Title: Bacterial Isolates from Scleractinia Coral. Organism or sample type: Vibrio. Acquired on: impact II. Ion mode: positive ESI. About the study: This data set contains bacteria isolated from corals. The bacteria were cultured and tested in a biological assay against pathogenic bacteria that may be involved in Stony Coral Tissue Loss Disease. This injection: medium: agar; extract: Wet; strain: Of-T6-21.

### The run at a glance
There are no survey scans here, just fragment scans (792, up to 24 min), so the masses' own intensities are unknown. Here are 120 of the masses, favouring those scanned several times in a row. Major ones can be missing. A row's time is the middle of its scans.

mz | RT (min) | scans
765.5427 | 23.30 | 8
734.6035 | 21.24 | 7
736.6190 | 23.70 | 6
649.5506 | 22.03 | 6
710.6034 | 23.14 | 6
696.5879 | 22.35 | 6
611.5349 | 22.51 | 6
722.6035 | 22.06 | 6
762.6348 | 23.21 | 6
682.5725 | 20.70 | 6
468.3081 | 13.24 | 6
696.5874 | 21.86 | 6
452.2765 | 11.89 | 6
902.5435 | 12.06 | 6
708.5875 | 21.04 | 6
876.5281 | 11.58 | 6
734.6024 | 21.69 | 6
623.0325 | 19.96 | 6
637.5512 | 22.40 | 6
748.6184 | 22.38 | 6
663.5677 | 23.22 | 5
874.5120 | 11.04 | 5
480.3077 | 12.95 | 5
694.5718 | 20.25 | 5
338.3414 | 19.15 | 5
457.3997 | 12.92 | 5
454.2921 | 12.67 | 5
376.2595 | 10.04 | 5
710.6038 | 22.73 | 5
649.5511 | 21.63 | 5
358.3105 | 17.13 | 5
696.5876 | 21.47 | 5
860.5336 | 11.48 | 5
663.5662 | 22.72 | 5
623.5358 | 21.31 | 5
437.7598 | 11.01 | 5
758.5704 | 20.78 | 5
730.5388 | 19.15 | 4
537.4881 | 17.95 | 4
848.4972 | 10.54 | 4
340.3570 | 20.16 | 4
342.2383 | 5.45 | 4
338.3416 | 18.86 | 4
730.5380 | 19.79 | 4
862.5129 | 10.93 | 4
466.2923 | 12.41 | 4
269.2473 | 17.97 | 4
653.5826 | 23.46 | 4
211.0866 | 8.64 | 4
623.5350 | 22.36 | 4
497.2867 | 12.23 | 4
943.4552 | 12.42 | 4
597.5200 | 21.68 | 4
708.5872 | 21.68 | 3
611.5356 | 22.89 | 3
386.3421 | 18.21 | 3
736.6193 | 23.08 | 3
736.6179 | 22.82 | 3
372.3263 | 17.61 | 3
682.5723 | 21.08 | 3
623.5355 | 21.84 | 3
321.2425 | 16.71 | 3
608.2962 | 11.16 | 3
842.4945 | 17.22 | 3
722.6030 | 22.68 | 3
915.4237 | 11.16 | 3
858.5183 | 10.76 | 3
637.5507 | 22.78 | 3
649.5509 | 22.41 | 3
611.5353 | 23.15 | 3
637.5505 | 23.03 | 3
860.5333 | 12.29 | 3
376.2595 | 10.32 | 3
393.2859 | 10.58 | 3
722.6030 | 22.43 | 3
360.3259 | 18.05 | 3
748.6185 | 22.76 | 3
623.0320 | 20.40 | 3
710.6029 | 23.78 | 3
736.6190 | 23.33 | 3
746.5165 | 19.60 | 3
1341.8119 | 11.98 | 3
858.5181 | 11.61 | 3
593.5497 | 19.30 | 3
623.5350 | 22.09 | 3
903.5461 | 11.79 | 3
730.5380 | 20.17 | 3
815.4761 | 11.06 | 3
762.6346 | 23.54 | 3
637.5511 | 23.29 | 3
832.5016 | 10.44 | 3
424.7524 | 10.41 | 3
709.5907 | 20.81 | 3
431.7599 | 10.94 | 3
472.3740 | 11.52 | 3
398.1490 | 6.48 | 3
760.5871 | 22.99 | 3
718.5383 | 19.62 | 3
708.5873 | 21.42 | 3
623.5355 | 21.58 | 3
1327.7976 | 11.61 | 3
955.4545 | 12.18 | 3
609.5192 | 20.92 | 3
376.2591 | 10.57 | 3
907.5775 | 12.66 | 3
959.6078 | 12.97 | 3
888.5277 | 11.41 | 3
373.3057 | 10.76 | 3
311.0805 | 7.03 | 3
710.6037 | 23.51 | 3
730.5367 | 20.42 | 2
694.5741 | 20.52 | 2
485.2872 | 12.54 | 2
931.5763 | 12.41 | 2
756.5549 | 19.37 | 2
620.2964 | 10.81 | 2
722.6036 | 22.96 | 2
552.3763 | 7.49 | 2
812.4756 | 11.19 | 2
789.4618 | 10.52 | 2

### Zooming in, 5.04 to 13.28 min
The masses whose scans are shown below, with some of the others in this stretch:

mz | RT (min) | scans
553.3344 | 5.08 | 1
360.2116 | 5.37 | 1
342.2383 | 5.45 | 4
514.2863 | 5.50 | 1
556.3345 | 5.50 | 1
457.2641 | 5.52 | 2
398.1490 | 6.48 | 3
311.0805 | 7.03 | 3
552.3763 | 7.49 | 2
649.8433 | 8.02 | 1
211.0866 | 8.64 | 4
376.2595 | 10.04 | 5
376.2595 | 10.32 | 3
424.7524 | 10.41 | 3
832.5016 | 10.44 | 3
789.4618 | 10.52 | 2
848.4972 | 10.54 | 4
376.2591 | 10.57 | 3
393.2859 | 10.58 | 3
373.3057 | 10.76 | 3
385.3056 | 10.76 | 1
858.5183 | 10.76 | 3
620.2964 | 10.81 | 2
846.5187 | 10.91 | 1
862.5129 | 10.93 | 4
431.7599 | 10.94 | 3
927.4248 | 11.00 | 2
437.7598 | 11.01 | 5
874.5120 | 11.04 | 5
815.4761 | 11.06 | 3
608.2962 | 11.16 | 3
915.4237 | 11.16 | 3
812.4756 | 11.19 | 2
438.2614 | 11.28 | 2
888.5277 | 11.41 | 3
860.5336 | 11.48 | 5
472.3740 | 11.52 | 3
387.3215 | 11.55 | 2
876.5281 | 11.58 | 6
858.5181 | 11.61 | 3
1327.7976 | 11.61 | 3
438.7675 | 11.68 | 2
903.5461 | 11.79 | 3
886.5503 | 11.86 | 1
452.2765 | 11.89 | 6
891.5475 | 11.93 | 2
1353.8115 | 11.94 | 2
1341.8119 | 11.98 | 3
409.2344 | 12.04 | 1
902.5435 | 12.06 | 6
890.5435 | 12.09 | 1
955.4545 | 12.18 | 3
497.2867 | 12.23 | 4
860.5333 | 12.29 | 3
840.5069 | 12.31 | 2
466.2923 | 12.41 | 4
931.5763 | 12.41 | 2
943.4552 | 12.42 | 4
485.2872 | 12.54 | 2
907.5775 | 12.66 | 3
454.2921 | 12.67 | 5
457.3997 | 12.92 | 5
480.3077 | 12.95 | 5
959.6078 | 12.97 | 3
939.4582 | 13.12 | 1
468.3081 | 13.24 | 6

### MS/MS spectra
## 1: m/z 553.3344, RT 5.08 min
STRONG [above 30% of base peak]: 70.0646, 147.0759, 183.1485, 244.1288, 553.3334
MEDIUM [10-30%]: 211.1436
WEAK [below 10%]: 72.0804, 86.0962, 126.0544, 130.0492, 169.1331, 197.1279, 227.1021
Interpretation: [M+H]+ of C26H44N6O7; a weak lead is CC(C)CC(N)C(=O)N1CCCC1C(=O)NC(C(=O)N1CCCC1C(=O)NC(CCC(N)=O)C(=O)O)C(C)C or something close to it.
Assigned peaks: 553.3334 = precursor; 244.1288 = C10H18N3O4+; 227.1021 = C10H15N2O4+; 211.1436 = C11H19N2O2+; 197.1279 = C10H17N2O2+; 183.1485 = C10H19N2O+; 169.1331 = C9H17N2O+; 147.0759 = C5H11N2O3+; 130.0492 = C5H8NO3+; 126.0544 = C6H8NO2+; 86.0962 = C5H12N+; 72.0804 = C4H10N+; 70.0646 = C4H8N+

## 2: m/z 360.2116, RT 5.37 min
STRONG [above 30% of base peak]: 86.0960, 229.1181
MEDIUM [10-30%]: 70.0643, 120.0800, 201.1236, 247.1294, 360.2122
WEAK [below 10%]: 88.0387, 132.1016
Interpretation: Likely formula C16H29N3O6 ([M+H]+, ion C16H30N3O6+).
Ranked candidates for C16H29N3O6 [M+H]+: Ile-Asp-Ile, CCC(C)C(N)C(=O)NC(CC(=O)O)C(=O)NC(C(=O)O)C(C)CC (13%); Leu-Asp-Ile, CCC(C)C(NC(=O)C(CC(=O)O)NC(=O)C(N)CC(C)C)C(=O)O (8%); Ile-Asp-Leu, CCC(C)C(N)C(=O)NC(CC(=O)O)C(=O)NC(CC(C)C)C(=O)O (6%); Leu-Asp-Leu, CC(C)CC(N)C(=O)NC(CC(=O)O)C(=O)NC(CC(C)C)C(=O)O (6%); something else (67%)
Assigned peaks: 360.2122 = precursor; 247.1294 = C10H19N2O5+; 229.1181 = C10H17N2O4+; 201.1236 = C9H17N2O3+; 132.1016 = C6H14NO2+; 120.0800 = C8H10N+; 88.0387 = C3H6NO2+; 86.0960 = C5H12N+; 70.0643 = C4H8N+

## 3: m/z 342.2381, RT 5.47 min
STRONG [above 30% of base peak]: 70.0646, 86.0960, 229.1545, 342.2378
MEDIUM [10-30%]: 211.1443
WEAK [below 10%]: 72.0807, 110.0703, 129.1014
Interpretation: [M+H]+ of C17H31N3O4: diprotin A, CCC(C)C(N)C(=O)N1CCCC1C(=O)NC(C(=O)O)C(C)CC, or an isomer much like it. Class: Carboxylic acids and derivatives.
Ranked candidates for C17H31N3O4 [M+H]+: diprotin A, CCC(C)C(N)C(=O)N1CCCC1C(=O)NC(C(=O)O)C(C)CC (15%); Leu-Pro-Ile, CCC(C)C(NC(=O)C1CCCN1C(=O)C(N)CC(C)C)C(=O)O (4%); Ile-Pro-Leu, CCC(C)C(N)C(=O)N1CCCC1C(=O)NC(CC(C)C)C(=O)O (4%); something else (77%)
Assigned peaks: 342.2378 = precursor; 229.1545 = C11H21N2O3+; 211.1443 = C11H19N2O2+; 129.1014 = C6H13N2O+; 110.0703 = C5H8N3+; 86.0960 = C5H12N+; 72.0807 = C4H10N+; 70.0646 = C4H8N+

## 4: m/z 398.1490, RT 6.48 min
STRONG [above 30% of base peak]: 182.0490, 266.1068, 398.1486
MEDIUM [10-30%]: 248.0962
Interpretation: Tentatively 2-Methylthioribosyl-trans-zeatin, CSc1nc(NCC=C(C)CO)c2ncn(C3OC(CO)C(O)C3O)c2n1 (C16H23N5O5S, [M+H]+).
Ranked candidates for C16H23N5O5S [M+H]+: 2-Methylthioribosyl-trans-zeatin, CSc1nc(NCC=C(C)CO)c2ncn(C3OC(CO)C(O)C3O)c2n1 (70%); something else (30%)
Assigned peaks: 398.1486 = precursor; 266.1068 = C11H16N5OS+; 248.0962 = C11H14N5S+; 182.0490 = C6H8N5S+

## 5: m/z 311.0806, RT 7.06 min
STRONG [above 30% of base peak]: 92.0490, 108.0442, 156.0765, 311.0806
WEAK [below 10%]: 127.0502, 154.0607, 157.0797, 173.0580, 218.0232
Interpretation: C12H14N4O4S, seen as [M+H]+. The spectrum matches Sulfadimethoxine, c1(NS(=O)(=O)c2ccc(N)cc2)cc(OC)nc(OC)n1 (MSI level 2).
Assigned peaks: 311.0806 = precursor; 218.0232 = C6H8N3O4S+ (piece *S(=O)(=O)Nc1cc(OC)nc(OC)n1); 173.0580 = C9H7N3O+•; 156.0765 = C6H10N3O2+ (piece *Nc1cc(OC)nc(OC)n1); 154.0607 = C6H8N3O2+ (piece *Nc1cc(OC)nc(OC)n1); 127.0502 = C5H7N2O2+; 108.0442 = C6H6NO+; 92.0490 = C6H6N+ (piece *c1ccc(N)cc1)

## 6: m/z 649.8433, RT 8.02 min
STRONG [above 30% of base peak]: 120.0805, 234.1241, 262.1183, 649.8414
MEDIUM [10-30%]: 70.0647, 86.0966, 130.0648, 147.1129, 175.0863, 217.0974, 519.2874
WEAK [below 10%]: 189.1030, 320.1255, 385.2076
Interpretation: Small ions: 130.0648 C9H8N+, 120.0805 C8H10N+, 86.0966 C5H12N+, 70.0647 C4H8N+. No formula scored well. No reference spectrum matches.

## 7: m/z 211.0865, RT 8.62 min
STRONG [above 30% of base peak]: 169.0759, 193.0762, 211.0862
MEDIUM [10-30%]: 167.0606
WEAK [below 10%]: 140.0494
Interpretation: Tentatively 1-acetyl beta carboline, CC(=O)c1nccc2c1[nH]c1ccccc12 (C13H10N2O, [M+H]+).
Ranked candidates for C13H10N2O [M+H]+: 1-acetyl beta carboline, CC(=O)c1nccc2c1[nH]c1ccccc12 (57%); 1-(9H-pyrido[3,4-b]indol-3-yl)ethanone, CC(=O)c1cc2c(cn1)[nH]c1ccccc12 (4%); something else (39%)
Assigned peaks: 211.0862 = precursor; 193.0762 = C13H9N2+ (loss of H2O); 169.0759 = C11H9N2+ (loss of C2H2O); 167.0606 = C11H7N2+ (loss of C2H4O); 140.0494 = C10H6N+ (loss of C3H5NO)

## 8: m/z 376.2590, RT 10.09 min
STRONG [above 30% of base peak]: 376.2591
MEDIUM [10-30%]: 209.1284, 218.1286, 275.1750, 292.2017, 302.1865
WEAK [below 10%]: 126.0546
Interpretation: Tentatively CC(C)(C)C(=O)Nc1cc(NC(=O)C(C)(C)C)cc(NC(=O)C(C)(C)C)c1 (C21H33N3O3, [M+H]+). Class: Benzene and substituted derivatives.
Ranked candidates for C21H33N3O3 [M+H]+: CC(C)(C)C(=O)Nc1cc(NC(=O)C(C)(C)C)cc(NC(=O)C(C)(C)C)c1 (68%); something else (32%)
Assigned peaks: 376.2591 = precursor; 302.1865 = C17H24N3O2+ (loss of C4H10O); 292.2017 = C16H26N3O2+ (loss of C5H8O); 275.1750 = C16H23N2O2+; 218.1286 = C12H16N3O+; 209.1284 = C11H17N2O2+; 126.0546 = C6H8NO2+

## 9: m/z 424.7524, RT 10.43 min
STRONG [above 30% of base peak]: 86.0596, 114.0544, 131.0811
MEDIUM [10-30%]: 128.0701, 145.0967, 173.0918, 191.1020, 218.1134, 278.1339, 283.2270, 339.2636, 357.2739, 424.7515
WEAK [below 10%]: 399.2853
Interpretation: Small ions: 173.0918 C7H13N2O3+, 145.0967 C6H13N2O2+, 131.0811 C5H11N2O2+, 114.0544 C5H8NO2+, 86.0596 C4H8NO+. No formula scored well. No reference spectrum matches.

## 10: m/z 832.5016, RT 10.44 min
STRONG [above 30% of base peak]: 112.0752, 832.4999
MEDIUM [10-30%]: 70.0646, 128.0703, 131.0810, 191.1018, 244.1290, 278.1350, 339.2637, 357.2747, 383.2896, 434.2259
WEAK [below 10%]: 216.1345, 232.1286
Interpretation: [M+H]+ of C38H69N7O13; a weak lead is CCCCCCCCCCCCCC(=O)NC(CCCN(O)C(C)=O)C(=O)NC(CCCN(O)C(C)=O)C(=O)NC(CO)C(=O)NC(CCCN(O)C(C)=O)C(=O)O or something close to it. Class: Carboxylic acids and derivatives.
Assigned peaks: 832.4999 = precursor; 339.2637 = C19H35N2O3+; 232.1286 = C9H18N3O4+; 216.1345 = C9H18N3O3+; 191.1018 = C7H15N2O4+; 131.0810 = C5H11N2O2+; 128.0703 = C6H10NO2+; 112.0752 = C6H10NO+; 70.0646 = C4H8N+

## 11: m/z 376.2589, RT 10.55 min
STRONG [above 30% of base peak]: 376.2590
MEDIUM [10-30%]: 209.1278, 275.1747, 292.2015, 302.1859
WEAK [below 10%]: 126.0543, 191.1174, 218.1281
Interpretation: Tentatively CC(C)(C)C(=O)Nc1cc(NC(=O)C(C)(C)C)cc(NC(=O)C(C)(C)C)c1 (C21H33N3O3, [M+H]+). Class: Benzene and substituted derivatives.
Ranked candidates for C21H33N3O3 [M+H]+: CC(C)(C)C(=O)Nc1cc(NC(=O)C(C)(C)C)cc(NC(=O)C(C)(C)C)c1 (69%); something else (31%)
Assigned peaks: 376.2590 = precursor; 302.1859 = C17H24N3O2+ (loss of C4H10O); 292.2015 = C16H26N3O2+ (loss of C5H8O); 275.1747 = C16H23N2O2+; 218.1281 = C12H16N3O+; 209.1278 = C11H17N2O2+; 191.1174 = C11H15N2O+; 126.0543 = C6H8NO2+

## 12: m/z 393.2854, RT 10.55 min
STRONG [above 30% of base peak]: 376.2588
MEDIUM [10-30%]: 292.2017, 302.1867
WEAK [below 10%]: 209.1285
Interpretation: Comes out with scan 11, and together they fit one molecule, C21H33N3O3, as [M+H]+ there and [M+NH4]+ here. Tentatively CC(C)(C)C(=O)Nc1cc(NC(=O)C(C)(C)C)cc(NC(=O)C(C)(C)C)c1 (C21H33N3O3, [M+NH4]+).
Ranked candidates for C21H33N3O3 [M+NH4]+: CC(C)(C)C(=O)Nc1cc(NC(=O)C(C)(C)C)cc(NC(=O)C(C)(C)C)c1 (65%); N-[3,5-bis(2-methylbutanoylamino)phenyl]-2-methylbutanamide, CCC(C)C(=O)Nc1cc(NC(=O)C(C)CC)cc(NC(=O)C(C)CC)c1 (5%); something else (30%)
Assigned peaks: 376.2588 = C21H34N3O3+ (loss of NH3); 302.1867 = C19H26O3+•; 292.2017 = C16H26N3O2+; 209.1285 = C11H17N2O2+

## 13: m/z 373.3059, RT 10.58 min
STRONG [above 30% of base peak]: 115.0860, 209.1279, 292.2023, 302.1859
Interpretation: Composition C20H41N2O4+; not identified further. This scan alone may not settle the call. Some main peaks are unassigned, so the spectrum may be mixed.

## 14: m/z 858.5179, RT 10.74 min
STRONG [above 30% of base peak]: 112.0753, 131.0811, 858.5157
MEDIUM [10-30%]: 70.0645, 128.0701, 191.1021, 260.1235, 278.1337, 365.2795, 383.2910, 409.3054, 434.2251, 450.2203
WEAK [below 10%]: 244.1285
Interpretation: Best ion formula, uncertain: C40H72N7O13+.
Assigned peaks: 858.5157 = precursor; 365.2795 = C21H37N2O3+; 278.1337 = C10H20N3O6+; 244.1285 = C10H18N3O4+; 191.1021 = C7H15N2O4+; 131.0811 = C5H11N2O2+; 128.0701 = C6H10NO2+; 112.0753 = C6H10NO+; 70.0645 = C4H8N+

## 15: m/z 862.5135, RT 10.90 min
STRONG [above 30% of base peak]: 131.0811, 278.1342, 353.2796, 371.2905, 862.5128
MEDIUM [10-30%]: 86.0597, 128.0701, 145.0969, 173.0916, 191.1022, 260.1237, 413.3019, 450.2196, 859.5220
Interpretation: Likely formula C39H71N7O14 ([M+H]+, ion C39H72N7O14+).
Ranked candidates for C39H71N7O14 [M+H]+: CCCCCCCCCCCCC(O)CC(=O)NC(CCCN(O)C(C)=O)C(=O)NC(CCCN(O)C(C)=O)C(=O)NC(CO)C(=O)NC(CCCN(O)C(C)=O)C(=O)O (in silico) (15%); something else (85%)
Assigned peaks: 862.5128 = precursor; 353.2796 = C20H37N2O3+; 191.1022 = C7H15N2O4+; 173.0916 = C7H13N2O3+; 145.0969 = C6H13N2O2+; 131.0811 = C5H11N2O2+; 128.0701 = C6H10NO2+; 86.0597 = C4H8NO+

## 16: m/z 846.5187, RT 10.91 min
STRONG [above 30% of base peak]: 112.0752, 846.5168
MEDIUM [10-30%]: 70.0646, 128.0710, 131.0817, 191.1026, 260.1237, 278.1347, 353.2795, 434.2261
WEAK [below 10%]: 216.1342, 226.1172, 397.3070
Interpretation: Small ions: 128.0710 C6H10NO2+, 70.0646 C4H8N+. No formula scored well. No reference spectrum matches.

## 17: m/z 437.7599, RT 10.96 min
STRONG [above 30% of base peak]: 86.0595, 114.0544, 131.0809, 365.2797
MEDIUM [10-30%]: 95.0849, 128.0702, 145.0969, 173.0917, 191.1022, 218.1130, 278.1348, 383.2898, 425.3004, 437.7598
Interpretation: Small ions: 173.0917 C7H13N2O3+, 145.0969 C6H13N2O2+, 131.0809 C5H11N2O2+, 128.0702 C6H10NO2+, 114.0544 C5H8NO2+, 95.0849 C7H11+, 86.0595 C4H8NO+. No formula scored well. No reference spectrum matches.

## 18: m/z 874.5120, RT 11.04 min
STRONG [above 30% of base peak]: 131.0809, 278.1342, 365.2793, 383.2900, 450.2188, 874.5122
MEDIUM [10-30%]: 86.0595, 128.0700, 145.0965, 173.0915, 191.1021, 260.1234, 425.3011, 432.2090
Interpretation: Best ion formula, uncertain: C40H72N7O14+.
Ranked candidates for C40H71N7O14 [M+H]+: CCCCCCC=CCCCCCC(O)CC(=O)NC(CCCN(O)C(C)=O)C(=O)NC(CCCN(O)C(C)=O)C(=O)NC(CO)C(=O)NC(CCCN(O)C(C)=O)C(=O)O (in silico) (12%); something else (88%)
Assigned peaks: 874.5122 = precursor; 365.2793 = C21H37N2O3+; 191.1021 = C7H15N2O4+; 173.0915 = C7H13N2O3+; 145.0965 = C6H13N2O2+; 131.0809 = C5H11N2O2+; 128.0700 = C6H10NO2+; 86.0595 = C4H8NO+

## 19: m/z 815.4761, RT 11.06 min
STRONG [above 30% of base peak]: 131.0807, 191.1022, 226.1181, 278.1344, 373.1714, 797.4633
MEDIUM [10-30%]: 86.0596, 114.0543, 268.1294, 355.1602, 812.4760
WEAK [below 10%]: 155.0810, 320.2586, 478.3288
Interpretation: Best ion formula, uncertain: C38H67N6O13+. This ion alone may not settle the call.
Assigned peaks: 797.4633 = C38H65N6O12+ (loss of H2O); 373.1714 = C15H25N4O7+; 320.2586 = C20H34NO2+; 278.1344 = C10H20N3O6+; 268.1294 = C12H18N3O4+; 226.1181 = C10H16N3O3+; 191.1022 = C7H15N2O4+; 155.0810 = C7H11N2O2+; 131.0807 = C5H11N2O2+; 114.0543 = C5H8NO2+; 86.0596 = C4H8NO+

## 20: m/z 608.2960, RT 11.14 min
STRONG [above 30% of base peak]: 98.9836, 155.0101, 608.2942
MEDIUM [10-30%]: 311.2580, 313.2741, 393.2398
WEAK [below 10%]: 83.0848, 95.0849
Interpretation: Small ions: 95.0849 C7H11+. Tentative formulas, best first: C31H47NO9P+ 0.12. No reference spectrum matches.

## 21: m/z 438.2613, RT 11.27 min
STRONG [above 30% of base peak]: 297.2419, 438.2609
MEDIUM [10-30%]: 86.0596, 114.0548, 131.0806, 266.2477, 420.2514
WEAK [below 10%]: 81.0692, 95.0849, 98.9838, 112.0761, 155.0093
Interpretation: Fragments are those of a lysophosphatidylethanolamine. Mass fits LPE 15:1, C20H40NO7P, as [M+H]+. Double-bond position and branching are not determined.
Assigned peaks: 438.2609 = precursor; 420.2514 = C20H39NO6P+ (loss of H2O); 297.2419 = C18H33O3+; 266.2477 = C17H32NO+; 155.0093 = C3H8O5P+; 114.0548 = C5H8NO2+; 112.0761 = C6H10NO+; 98.9838 = H4O4P+; 95.0849 = C7H11+; 86.0596 = C4H8NO+; 81.0692 = C6H9+

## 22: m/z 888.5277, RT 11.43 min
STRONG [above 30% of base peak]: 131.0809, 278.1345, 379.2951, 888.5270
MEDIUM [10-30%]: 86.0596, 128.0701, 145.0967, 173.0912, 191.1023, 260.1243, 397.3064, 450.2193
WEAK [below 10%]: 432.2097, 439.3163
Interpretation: Best ion formula, uncertain: C41H74N7O14+.
Assigned peaks: 888.5270 = precursor; 379.2951 = C22H39N2O3+; 191.1023 = C7H15N2O4+; 173.0912 = C7H13N2O3+; 145.0967 = C6H13N2O2+; 131.0809 = C5H11N2O2+; 128.0701 = C6H10NO2+; 86.0596 = C4H8NO+

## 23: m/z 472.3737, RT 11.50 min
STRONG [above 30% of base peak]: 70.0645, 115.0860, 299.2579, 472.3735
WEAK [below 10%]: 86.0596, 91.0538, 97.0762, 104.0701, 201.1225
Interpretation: Likely formula C25H49N3O5 ([M+H]+, ion C25H50N3O5+).
Ranked candidates for C25H49N3O5 [M+H]+: CCCCCCCCCCCCCC(O)CC(=O)NC(CCCN)C(=O)NCCCC(=O)O (in silico) (15%); something else (85%)
Assigned peaks: 472.3735 = precursor; 299.2579 = C18H35O3+; 201.1225 = C9H17N2O3+; 115.0860 = C5H11N2O+; 104.0701 = C4H10NO2+; 97.0762 = C5H9N2+; 91.0538 = C7H7+; 86.0596 = C4H8NO+; 70.0645 = C4H8N+

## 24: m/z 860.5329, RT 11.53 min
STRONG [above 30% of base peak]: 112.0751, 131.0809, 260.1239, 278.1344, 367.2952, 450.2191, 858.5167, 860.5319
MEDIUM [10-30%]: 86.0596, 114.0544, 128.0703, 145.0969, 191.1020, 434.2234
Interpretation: Small ions: 145.0969 C6H13N2O2+, 131.0809 C5H11N2O2+, 128.0703 C6H10NO2+, 114.0544 C5H8NO2+, 86.0596 C4H8NO+. No formula scored well. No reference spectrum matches.

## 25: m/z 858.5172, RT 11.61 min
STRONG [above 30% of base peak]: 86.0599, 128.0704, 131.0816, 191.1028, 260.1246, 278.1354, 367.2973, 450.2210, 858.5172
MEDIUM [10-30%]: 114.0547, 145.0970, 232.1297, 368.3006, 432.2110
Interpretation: Best ion formula, uncertain: C40H72N7O13+. Class: Carboxylic acids and derivatives.
Assigned peaks: 858.5172 = precursor; 278.1354 = C11H16N7O2+; 145.0970 = C6H13N2O2+; 131.0816 = C5H11N2O2+; 128.0704 = C6H10NO2+; 114.0547 = C5H8NO2+; 86.0599 = C4H8NO+

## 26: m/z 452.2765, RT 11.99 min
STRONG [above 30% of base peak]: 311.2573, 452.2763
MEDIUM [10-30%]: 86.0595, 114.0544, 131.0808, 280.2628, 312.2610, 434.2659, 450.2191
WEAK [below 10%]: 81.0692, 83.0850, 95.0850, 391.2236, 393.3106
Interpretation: Lipid: LPE 16:1 (C21H42NO7P, [M+H]+).
Assigned peaks: 452.2763 = precursor; 434.2659 = C21H41NO6P+ (loss of H2O); 391.2236 = C19H36O6P+ (loss of C2H7NO); 311.2573 = C19H35O3+; 280.2628 = C18H34NO+; 114.0544 = C5H8NO2+; 95.0850 = C7H11+; 86.0595 = C4H8NO+; 83.0850 = C6H11+; 81.0692 = C6H9+

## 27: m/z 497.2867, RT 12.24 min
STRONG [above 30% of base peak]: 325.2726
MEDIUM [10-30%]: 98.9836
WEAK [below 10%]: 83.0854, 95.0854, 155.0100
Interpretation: Likely formula C23H45O9P ([M+H]+, ion C23H46O9P+). Class: Glycerophospholipids.
Assigned peaks: 325.2726 = C20H37O3+; 155.0100 = C3H8O5P+; 98.9836 = H4O4P+; 95.0854 = C7H11+; 83.0854 = C6H11+

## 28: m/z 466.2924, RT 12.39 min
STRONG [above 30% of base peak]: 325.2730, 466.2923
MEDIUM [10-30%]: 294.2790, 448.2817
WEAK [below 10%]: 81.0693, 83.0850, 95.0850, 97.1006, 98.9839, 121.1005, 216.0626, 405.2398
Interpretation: lysophosphatidylethanolamine; LPE 17:1; C22H44NO7P; [M+H]+.
Assigned peaks: 466.2923 = precursor; 448.2817 = C22H43NO6P+ (loss of H2O); 405.2398 = C20H38O6P+ (loss of C2H7NO); 325.2730 = C20H37O3+; 294.2790 = C19H36NO+; 216.0626 = C5H15NO6P+; 121.1005 = C9H13+; 98.9839 = H4O4P+; 97.1006 = C7H13+; 95.0850 = C7H11+; 83.0850 = C6H11+; 81.0693 = C6H9+

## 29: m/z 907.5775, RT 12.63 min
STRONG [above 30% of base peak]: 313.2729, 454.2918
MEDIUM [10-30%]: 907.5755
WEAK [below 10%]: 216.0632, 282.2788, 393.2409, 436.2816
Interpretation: Composition C42H89N2O14P2+; not identified further. Class: Glycerophospholipids.
Assigned peaks: 907.5755 = precursor; 313.2729 = C19H37O3+; 282.2788 = C18H36NO+; 216.0632 = C5H15NO6P+

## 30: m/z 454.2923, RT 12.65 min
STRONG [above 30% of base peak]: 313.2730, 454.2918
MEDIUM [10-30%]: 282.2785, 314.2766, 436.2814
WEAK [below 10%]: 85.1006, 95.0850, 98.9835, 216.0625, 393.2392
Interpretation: lysophosphatidylethanolamine; LPE 16:0; C21H44NO7P; [M+H]+.
Assigned peaks: 454.2918 = precursor; 436.2814 = C21H43NO6P+ (loss of H2O); 393.2392 = C19H38O6P+ (loss of C2H7NO); 313.2730 = C19H37O3+; 282.2785 = C18H36NO+; 216.0625 = C5H15NO6P+; 98.9835 = H4O4P+; 95.0850 = C7H11+; 85.1006 = C6H13+

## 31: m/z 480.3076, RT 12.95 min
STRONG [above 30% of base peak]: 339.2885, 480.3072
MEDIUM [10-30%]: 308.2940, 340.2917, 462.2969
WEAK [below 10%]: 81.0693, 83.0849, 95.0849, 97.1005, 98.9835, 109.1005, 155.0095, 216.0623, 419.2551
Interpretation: Lipid: LPE 18:1 (C23H46NO7P, [M+H]+).
Assigned peaks: 480.3072 = precursor; 462.2969 = C23H45NO6P+ (loss of H2O); 419.2551 = C21H40O6P+ (loss of C2H7NO); 339.2885 = C21H39O3+; 308.2940 = C20H38NO+; 216.0623 = C5H15NO6P+; 155.0095 = C3H8O5P+; 109.1005 = C8H13+; 98.9835 = H4O4P+; 97.1005 = C7H13+; 95.0849 = C7H11+; 83.0849 = C6H11+; 81.0693 = C6H9+

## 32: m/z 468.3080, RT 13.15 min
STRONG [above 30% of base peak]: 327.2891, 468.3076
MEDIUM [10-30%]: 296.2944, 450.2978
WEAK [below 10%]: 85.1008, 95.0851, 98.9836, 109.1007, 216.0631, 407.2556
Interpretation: lysophosphatidylethanolamine; LPE 17:0; C22H46NO7P; [M+H]+.
Assigned peaks: 468.3076 = precursor; 450.2978 = C22H45NO6P+ (loss of H2O); 407.2556 = C20H40O6P+ (loss of C2H7NO); 327.2891 = C20H39O3+; 296.2944 = C19H38NO+; 216.0631 = C5H15NO6P+; 109.1007 = C8H13+; 98.9836 = H4O4P+; 95.0851 = C7H11+; 85.1008 = C6H13+

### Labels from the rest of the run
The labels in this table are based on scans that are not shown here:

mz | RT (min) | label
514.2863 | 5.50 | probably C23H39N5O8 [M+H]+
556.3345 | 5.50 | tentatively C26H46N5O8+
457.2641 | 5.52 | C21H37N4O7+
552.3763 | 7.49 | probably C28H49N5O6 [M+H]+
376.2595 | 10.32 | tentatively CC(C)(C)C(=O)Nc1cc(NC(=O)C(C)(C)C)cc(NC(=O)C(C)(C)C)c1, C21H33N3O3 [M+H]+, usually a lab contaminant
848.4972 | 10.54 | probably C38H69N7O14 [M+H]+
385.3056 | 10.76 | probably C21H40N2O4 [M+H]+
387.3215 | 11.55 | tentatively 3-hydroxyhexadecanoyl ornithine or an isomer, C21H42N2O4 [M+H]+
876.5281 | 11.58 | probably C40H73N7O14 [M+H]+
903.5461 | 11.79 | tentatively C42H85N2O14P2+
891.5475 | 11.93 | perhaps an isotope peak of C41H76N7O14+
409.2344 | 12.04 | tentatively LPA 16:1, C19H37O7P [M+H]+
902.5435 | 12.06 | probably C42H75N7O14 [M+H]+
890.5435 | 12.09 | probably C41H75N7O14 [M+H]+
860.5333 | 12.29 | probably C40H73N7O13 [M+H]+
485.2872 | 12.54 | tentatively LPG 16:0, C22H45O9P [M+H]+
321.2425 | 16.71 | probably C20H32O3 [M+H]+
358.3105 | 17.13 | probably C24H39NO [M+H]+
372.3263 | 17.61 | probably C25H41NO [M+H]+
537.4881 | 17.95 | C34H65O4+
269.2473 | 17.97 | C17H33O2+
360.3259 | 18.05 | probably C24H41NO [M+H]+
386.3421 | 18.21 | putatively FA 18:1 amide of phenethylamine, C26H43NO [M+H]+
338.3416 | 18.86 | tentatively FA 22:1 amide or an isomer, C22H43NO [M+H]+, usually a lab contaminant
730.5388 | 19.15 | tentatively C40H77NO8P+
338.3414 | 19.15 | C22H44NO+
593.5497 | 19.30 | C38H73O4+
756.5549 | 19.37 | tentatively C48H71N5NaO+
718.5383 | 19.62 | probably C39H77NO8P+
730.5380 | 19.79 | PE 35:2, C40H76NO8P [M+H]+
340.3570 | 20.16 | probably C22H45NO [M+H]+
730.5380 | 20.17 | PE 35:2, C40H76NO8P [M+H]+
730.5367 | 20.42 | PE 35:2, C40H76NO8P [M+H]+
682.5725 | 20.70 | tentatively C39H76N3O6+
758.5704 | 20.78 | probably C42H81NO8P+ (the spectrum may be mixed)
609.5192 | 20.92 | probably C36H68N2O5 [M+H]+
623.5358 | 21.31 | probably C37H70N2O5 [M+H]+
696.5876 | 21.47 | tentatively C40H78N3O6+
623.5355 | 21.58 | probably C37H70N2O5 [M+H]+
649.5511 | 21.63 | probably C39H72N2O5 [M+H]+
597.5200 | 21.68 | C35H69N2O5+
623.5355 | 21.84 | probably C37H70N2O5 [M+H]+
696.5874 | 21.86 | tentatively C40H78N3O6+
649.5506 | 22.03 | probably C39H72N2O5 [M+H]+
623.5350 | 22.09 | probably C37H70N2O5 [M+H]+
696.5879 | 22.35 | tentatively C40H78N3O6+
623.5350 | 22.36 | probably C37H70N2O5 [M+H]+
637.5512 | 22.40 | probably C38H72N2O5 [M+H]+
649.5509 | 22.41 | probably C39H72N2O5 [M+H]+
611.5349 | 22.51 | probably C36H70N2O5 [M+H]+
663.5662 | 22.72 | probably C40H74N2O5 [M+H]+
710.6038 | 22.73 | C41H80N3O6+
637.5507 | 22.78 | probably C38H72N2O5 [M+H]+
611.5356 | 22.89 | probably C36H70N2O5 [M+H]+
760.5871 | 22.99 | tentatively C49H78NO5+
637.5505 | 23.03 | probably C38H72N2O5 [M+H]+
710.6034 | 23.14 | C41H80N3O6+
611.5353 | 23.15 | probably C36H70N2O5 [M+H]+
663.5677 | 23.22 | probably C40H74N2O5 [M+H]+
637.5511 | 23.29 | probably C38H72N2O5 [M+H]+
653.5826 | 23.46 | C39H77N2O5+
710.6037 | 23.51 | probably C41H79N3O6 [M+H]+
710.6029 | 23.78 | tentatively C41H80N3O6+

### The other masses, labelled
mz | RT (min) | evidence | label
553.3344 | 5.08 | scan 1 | tentatively CC(C)CC(N)C(=O)N1CCCC1C(=O)NC(C(=O)N1CCCC1C(=O)NC(CCC(N)=O)C(=O)O)C(C)C or an isomer, C26H44N6O7 [M+H]+
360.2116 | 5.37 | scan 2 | probably C16H29N3O6 [M+H]+
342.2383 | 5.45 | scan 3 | diprotin A or an isomer, C17H31N3O4 [M+H]+
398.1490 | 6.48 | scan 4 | tentatively 2-Methylthioribosyl-trans-zeatin, C16H23N5O5S [M+H]+
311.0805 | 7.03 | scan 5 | putatively Sulfadimethoxine, C12H14N4O4S [M+H]+, often an added standard
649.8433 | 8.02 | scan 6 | unlabelled
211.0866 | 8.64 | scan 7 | tentatively 1-acetyl beta carboline, C13H10N2O [M+H]+
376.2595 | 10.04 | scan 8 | tentatively CC(C)(C)C(=O)Nc1cc(NC(=O)C(C)(C)C)cc(NC(=O)C(C)(C)C)c1, C21H33N3O3 [M+H]+, usually a lab contaminant
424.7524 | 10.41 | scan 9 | unlabelled
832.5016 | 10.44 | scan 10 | tentatively CCCCCCCCCCCCCC(=O)NC(CCCN(O)C(C)=O)C(=O)NC(CCCN(O)C(C)=O)C(=O)NC(CO)C(=O)NC(CCCN(O)C(C)=O)C(=O)O or an isomer, C38H69N7O13 [M+H]+
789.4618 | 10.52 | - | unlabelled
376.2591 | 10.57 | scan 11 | tentatively CC(C)(C)C(=O)Nc1cc(NC(=O)C(C)(C)C)cc(NC(=O)C(C)(C)C)c1, C21H33N3O3 [M+H]+, usually a lab contaminant
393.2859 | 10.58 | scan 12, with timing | probably [M+NH4]+ of the molecule that gives 376.2591 (C21H33N3O3), usually a lab contaminant
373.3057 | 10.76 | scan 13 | probably C20H41N2O4+ (the spectrum may be mixed)
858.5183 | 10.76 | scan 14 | tentatively C40H72N7O13+
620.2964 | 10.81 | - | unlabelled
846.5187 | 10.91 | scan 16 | unlabelled
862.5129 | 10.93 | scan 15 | probably C39H71N7O14 [M+H]+
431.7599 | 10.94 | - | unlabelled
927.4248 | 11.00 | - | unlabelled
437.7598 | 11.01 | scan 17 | unlabelled
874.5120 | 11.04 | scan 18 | tentatively C40H72N7O14+
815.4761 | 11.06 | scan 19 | tentatively C38H67N6O13+
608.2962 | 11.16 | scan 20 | unlabelled
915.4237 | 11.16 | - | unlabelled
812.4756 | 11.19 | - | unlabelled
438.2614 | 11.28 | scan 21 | LPE 15:1, C20H40NO7P [M+H]+
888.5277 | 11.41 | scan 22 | tentatively C41H74N7O14+
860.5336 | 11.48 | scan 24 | unlabelled
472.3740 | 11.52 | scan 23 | probably C25H49N3O5 [M+H]+
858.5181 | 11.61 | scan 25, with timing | probably [M+H-H2O]+ of the molecule that gives 876.5281 (C40H73N7O14)
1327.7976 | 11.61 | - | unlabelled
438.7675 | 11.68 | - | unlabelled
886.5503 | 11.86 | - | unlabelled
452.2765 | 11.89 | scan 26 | LPE 16:1, C21H42NO7P [M+H]+
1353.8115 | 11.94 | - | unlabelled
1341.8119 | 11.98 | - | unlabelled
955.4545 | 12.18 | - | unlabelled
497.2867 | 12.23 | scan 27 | probably C23H45O9P [M+H]+
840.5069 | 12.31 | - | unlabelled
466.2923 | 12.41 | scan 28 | LPE 17:1, C22H44NO7P [M+H]+
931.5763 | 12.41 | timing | probably [2M+H]+ of the molecule that gives 466.2923 (LPE 17:1)
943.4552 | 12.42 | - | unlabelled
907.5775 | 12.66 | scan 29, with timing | probably [2M+H]+ of the molecule that gives 454.2921 (LPE 16:0)
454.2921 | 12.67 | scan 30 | LPE 16:0, C21H44NO7P [M+H]+
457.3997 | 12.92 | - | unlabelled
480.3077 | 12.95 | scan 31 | LPE 18:1, C23H46NO7P [M+H]+
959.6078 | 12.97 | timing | probably [2M+H]+ of the molecule that gives 480.3077 (LPE 18:1)
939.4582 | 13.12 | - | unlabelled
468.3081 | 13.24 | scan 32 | LPE 17:0, C22H46NO7P [M+H]+
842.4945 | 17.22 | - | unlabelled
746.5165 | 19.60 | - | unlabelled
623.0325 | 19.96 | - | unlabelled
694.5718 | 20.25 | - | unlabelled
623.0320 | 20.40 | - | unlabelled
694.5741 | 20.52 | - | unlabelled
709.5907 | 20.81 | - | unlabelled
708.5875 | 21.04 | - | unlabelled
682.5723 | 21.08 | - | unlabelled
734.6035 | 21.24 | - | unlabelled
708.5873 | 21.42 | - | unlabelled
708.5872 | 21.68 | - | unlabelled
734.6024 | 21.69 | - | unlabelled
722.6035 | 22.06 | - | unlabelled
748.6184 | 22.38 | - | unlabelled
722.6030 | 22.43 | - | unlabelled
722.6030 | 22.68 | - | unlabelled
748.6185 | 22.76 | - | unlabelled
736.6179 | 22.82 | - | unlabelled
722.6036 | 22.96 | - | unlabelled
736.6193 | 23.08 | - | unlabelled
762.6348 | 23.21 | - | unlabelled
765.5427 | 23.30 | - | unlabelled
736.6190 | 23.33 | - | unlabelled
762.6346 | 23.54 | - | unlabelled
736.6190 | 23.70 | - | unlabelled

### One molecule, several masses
- At 10.57 min, 2 masses probably come from one molecule, tentatively CC(C)(C)C(=O)Nc1cc(NC(=O)C(C)(C)C)cc(NC(=O)C(C)(C)C)c1 (C21H33N3O3), usually a lab contaminant: 376.2591 [M+H]+ and 393.2859 [M+NH4]+.
- At 11.58 min, 2 masses probably come from one molecule, C40H73N7O14: 876.5281 [M+H]+ and 858.5181 [M+H-H2O]+.
- At 12.41 min, 2 masses probably come from one molecule, LPE 17:1 (C22H44NO7P): 466.2923 [M+H]+ and 931.5763 [2M+H]+.
- At 12.67 min, 2 masses probably come from one molecule, LPE 16:0 (C21H44NO7P): 454.2921 [M+H]+ and 907.5775 [2M+H]+.
- At 12.95 min, 2 masses probably come from one molecule, LPE 18:1 (C23H46NO7P): 480.3077 [M+H]+ and 959.6078 [2M+H]+.